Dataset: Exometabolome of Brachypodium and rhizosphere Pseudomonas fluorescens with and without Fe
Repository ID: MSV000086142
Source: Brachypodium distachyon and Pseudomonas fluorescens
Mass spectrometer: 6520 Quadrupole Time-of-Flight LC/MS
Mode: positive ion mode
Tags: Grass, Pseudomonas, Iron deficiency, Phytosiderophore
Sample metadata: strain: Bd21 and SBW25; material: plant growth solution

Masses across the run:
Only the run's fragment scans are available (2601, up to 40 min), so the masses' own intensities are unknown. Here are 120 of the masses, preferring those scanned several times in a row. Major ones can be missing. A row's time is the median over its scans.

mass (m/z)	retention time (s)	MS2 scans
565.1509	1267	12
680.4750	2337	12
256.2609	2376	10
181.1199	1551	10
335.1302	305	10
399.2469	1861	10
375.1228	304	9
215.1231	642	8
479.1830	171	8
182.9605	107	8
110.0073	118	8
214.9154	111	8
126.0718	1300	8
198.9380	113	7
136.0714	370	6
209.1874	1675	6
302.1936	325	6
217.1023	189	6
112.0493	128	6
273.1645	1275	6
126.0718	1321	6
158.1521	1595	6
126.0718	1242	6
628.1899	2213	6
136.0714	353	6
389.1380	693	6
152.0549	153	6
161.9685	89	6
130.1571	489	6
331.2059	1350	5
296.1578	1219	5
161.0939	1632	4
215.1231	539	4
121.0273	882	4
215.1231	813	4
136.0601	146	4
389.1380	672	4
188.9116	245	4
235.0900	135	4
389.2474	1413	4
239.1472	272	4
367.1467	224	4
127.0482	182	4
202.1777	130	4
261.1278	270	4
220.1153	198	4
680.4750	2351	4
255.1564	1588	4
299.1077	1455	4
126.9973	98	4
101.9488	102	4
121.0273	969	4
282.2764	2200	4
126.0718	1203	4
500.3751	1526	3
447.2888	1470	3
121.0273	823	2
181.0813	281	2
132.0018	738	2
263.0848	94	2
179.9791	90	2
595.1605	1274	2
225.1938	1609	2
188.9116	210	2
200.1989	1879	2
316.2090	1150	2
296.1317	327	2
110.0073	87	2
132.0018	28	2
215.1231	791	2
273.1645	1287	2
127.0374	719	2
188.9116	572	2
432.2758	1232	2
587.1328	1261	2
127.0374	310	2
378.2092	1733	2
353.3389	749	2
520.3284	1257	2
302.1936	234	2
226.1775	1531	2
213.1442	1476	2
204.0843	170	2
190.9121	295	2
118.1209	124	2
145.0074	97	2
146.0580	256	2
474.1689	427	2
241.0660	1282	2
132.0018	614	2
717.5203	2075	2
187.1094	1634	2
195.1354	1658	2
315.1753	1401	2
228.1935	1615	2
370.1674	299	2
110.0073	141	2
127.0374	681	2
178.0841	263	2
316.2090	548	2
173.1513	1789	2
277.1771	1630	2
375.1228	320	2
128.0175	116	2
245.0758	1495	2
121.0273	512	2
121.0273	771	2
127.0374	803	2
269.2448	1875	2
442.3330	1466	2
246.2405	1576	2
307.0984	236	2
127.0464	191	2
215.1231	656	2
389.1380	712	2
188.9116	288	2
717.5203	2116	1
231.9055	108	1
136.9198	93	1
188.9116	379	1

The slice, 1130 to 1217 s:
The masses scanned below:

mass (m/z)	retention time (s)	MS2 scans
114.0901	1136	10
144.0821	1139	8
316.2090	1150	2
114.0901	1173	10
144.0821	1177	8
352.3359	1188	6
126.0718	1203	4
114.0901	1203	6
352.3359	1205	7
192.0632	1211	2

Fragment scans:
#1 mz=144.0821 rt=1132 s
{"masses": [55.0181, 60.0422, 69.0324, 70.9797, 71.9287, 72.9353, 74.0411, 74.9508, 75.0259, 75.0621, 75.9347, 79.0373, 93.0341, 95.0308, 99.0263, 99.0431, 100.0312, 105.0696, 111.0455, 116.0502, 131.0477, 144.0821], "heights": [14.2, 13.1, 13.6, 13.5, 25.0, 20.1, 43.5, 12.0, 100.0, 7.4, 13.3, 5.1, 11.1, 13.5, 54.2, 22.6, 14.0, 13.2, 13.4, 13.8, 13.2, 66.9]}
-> Losses from the precursor: C2H4 to 116.0502. Formula: undetermined. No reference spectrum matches.

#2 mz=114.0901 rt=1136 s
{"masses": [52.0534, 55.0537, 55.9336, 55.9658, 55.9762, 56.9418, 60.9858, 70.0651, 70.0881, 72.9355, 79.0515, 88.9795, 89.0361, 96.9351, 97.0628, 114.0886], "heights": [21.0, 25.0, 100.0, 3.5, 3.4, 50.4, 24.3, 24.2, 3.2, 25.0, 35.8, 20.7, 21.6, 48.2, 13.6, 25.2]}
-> Losses from the precursor: NH3 to 97.0628. Likely formula C6H11NO ([M+H]+, ion C6H12NO+). Some main peaks are unassigned, so the spectrum may be mixed.

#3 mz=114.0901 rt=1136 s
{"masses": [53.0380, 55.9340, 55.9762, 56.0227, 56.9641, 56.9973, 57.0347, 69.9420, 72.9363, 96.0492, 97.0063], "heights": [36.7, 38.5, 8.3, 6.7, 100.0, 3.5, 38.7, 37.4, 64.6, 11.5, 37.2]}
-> Tentative composition C6H12NO+. A better scan would help confirm this. Some main peaks are unassigned, so the spectrum may be mixed.

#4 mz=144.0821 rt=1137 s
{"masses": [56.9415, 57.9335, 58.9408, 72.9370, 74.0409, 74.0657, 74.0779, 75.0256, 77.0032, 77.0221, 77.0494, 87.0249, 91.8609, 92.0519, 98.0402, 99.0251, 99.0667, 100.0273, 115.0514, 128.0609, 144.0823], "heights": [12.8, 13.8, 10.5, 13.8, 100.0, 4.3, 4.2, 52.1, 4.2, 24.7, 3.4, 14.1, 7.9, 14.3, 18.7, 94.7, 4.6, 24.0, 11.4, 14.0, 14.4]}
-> Losses from the precursor: C2H7N to 99.0251, C2H6O to 98.0402. Formula: undetermined. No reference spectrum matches.

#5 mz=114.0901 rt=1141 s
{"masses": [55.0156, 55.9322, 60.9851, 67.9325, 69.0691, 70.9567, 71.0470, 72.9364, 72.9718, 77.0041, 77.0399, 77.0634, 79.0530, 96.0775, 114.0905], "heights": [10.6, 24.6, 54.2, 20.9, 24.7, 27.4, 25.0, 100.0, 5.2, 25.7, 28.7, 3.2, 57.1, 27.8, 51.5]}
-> Losses from the precursor: H2O + NH3 to 79.0530, CH3NO to 69.0691. Ion formula C6H12NO+; adduct and structure open. Some main peaks are unassigned, so the spectrum may be mixed.

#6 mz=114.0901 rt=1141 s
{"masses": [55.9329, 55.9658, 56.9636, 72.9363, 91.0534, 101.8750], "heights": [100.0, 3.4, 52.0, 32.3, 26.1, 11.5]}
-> Reads as inorganic or metal-containing ion. Confidence 0.80.

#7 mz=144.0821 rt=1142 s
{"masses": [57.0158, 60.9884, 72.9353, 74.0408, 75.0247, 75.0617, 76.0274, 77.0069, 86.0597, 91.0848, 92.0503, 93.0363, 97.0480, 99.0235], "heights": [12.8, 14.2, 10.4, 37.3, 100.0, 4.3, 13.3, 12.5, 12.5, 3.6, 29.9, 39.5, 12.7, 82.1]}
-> Losses from the precursor: C2H7N to 99.0235. Formula: undetermined. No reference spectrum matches.

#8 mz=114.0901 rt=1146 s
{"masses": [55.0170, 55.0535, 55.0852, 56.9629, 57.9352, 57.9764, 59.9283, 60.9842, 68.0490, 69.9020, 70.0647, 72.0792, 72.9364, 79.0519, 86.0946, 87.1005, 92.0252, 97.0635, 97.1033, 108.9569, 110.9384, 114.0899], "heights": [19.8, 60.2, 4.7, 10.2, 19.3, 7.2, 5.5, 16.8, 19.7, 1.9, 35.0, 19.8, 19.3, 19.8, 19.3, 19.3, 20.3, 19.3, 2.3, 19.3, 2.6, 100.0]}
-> Losses from the precursor: CO to 86.0946, C2H2O to 72.0792, C2H6O to 68.0490, C3H9N to 55.0170. Tentative composition C6H12NO+. Confidence 0.78.

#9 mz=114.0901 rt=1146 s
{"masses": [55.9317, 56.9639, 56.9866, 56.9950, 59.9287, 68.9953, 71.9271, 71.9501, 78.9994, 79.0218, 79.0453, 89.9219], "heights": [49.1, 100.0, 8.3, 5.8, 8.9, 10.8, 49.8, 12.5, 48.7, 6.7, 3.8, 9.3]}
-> Tentative composition C6H12NO+. A better scan would help confirm this. Some main peaks are unassigned, so the spectrum may be mixed.

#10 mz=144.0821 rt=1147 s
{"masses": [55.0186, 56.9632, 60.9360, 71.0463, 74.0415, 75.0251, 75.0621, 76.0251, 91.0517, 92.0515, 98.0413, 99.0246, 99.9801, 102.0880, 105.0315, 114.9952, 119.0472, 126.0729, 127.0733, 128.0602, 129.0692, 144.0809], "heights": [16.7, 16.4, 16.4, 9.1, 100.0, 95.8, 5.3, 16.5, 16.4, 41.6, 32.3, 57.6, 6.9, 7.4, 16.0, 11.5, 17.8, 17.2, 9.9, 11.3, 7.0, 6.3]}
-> Losses from the precursor: C2H7N to 99.0246, C2H6O to 98.0413. Fragments with one fitting formula: 129.0692 C10H9+. Formula: undetermined. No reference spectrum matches.

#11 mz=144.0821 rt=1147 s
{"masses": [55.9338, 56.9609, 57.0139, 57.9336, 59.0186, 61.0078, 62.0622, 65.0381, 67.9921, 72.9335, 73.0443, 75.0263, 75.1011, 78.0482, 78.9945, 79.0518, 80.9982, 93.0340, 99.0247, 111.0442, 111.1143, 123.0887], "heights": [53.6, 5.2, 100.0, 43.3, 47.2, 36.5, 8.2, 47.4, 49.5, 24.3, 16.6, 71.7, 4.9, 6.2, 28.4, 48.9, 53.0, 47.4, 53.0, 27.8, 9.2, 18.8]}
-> Losses from the precursor: C2H7N to 99.0247. Fragments with one fitting formula: 65.0381 C5H5+. Formula: undetermined. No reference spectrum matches.

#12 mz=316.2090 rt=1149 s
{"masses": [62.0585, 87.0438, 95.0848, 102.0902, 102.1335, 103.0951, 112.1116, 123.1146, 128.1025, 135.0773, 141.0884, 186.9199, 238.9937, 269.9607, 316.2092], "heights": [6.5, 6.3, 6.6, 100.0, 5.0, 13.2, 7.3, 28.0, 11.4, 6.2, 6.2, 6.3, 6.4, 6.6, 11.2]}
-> Likely formula C16H29NO5 ([M+H]+, ion C16H30NO5+). A better scan would help confirm this. Confidence 0.72.

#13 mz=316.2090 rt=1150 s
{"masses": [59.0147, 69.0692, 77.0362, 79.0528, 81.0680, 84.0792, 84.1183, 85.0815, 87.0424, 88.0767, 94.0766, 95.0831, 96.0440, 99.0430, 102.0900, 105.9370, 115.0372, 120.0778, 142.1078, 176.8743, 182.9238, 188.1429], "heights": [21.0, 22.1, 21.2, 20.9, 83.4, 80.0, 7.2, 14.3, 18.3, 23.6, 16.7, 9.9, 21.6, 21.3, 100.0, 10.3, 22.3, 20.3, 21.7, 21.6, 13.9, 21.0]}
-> Likely formula C16H29NO5 ([M+H]+, ion C16H30NO5+). Confidence 0.78.

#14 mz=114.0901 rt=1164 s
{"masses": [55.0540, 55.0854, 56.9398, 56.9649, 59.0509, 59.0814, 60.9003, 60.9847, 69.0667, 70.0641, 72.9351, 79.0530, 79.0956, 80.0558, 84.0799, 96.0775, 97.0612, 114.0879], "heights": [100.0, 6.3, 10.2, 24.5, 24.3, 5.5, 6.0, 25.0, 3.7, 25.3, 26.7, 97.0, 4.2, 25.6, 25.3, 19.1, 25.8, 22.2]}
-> Likely formula C6H11NO ([M+H]+, ion C6H12NO+). Confidence 0.91.

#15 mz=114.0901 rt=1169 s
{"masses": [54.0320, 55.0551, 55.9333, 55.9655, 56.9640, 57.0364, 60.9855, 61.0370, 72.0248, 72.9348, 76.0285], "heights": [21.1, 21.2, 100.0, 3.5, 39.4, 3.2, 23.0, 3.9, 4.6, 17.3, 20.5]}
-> Reads as inorganic or metal-containing ion. Confidence 0.80.

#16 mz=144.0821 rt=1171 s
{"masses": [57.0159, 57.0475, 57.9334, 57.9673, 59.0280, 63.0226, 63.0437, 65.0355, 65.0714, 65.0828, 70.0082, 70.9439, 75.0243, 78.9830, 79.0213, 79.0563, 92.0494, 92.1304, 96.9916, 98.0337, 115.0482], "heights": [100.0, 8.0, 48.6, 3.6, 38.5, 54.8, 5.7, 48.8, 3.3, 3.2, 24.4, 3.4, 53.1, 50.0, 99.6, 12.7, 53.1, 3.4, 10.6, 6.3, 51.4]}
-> Fragments with one fitting formula: 92.0494 C6H6N+, 63.0226 C5H3+. Formula: undetermined. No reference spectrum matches.

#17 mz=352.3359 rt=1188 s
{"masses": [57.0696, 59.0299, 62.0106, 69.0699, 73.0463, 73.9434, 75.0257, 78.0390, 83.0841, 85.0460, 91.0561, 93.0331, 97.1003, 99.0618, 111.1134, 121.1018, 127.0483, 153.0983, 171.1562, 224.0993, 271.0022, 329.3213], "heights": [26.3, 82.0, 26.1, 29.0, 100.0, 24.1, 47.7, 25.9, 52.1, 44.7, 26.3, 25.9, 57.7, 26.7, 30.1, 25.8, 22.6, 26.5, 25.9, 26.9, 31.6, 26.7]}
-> Fragments with one fitting formula: 97.1003 C7H13+, 93.0331 C6H5O+, 83.0841 C6H11+, 69.0699 C5H9+, 57.0696 C4H9+. Formula: undetermined. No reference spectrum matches.

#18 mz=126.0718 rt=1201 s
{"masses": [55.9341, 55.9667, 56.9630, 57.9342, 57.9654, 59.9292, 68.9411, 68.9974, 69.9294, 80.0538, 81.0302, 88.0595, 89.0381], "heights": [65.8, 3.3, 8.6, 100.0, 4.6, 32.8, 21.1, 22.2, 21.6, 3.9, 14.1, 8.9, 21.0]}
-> Reads as inorganic or metal-containing ion. Confidence 0.80.

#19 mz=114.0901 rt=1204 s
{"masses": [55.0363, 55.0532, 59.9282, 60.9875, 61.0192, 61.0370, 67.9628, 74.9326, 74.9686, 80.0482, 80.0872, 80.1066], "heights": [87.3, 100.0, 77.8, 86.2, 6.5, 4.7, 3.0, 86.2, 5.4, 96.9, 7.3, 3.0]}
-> Tentative composition C6H12NO+. Some main peaks are unassigned, so the spectrum may be mixed.

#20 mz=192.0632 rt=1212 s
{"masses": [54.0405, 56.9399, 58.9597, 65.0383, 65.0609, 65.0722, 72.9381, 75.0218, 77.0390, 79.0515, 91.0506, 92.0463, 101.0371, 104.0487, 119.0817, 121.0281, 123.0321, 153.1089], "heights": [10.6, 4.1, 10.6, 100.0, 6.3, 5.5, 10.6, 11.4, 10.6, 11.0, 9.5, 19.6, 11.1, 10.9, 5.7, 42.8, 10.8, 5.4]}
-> Likely formula C10H9NO3 ([M+H]+, ion C10H10NO3+). Confidence 0.80.

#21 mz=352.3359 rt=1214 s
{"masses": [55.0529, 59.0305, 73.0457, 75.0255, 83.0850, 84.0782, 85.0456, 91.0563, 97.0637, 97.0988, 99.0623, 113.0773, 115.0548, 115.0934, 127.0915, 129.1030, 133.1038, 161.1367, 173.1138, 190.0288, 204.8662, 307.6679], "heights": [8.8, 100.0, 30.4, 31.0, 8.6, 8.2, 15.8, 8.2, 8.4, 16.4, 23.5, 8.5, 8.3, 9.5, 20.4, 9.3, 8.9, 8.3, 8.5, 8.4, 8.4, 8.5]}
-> Fragments with one fitting formula: 83.0850 C6H11+, 55.0529 C4H7+. Formula: undetermined. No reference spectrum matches.

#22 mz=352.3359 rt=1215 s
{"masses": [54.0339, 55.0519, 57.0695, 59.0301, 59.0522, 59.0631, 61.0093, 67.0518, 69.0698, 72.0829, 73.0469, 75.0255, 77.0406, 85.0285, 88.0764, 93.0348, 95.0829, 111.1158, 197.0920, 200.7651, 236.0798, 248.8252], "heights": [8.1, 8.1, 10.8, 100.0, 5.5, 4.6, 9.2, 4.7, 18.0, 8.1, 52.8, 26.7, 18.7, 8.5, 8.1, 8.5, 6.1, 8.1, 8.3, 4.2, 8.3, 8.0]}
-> Fragments with one fitting formula: 111.1158 C8H15+, 85.0285 C4H5O2+, 69.0698 C5H9+, 57.0695 C4H9+, 54.0339 C3H4N+. Formula: undetermined. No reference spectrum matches.

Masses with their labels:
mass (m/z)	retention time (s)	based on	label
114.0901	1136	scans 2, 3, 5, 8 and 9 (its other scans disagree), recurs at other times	probably C6H11NO [M+H]+ (the spectrum may be mixed) (perhaps background, or a peak's tail)
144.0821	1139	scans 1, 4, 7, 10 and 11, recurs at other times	no label (perhaps background, or a peak's tail)
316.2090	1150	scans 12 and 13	probably C16H29NO5 [M+H]+
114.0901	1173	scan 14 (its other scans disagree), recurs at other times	probably C6H11NO [M+H]+ (perhaps background, or a peak's tail)
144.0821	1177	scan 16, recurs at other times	no label (perhaps background, or a peak's tail)
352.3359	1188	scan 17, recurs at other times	no label (perhaps background, or a peak's tail)
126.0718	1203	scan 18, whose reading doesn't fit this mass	no label
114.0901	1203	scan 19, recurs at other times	tentatively C6H12NO+ (the spectrum may be mixed) (perhaps background, or a peak's tail)
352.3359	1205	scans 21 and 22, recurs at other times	no label (perhaps background, or a peak's tail)
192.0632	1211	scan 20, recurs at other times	probably C10H9NO3 [M+H]+ (perhaps background, or a peak's tail)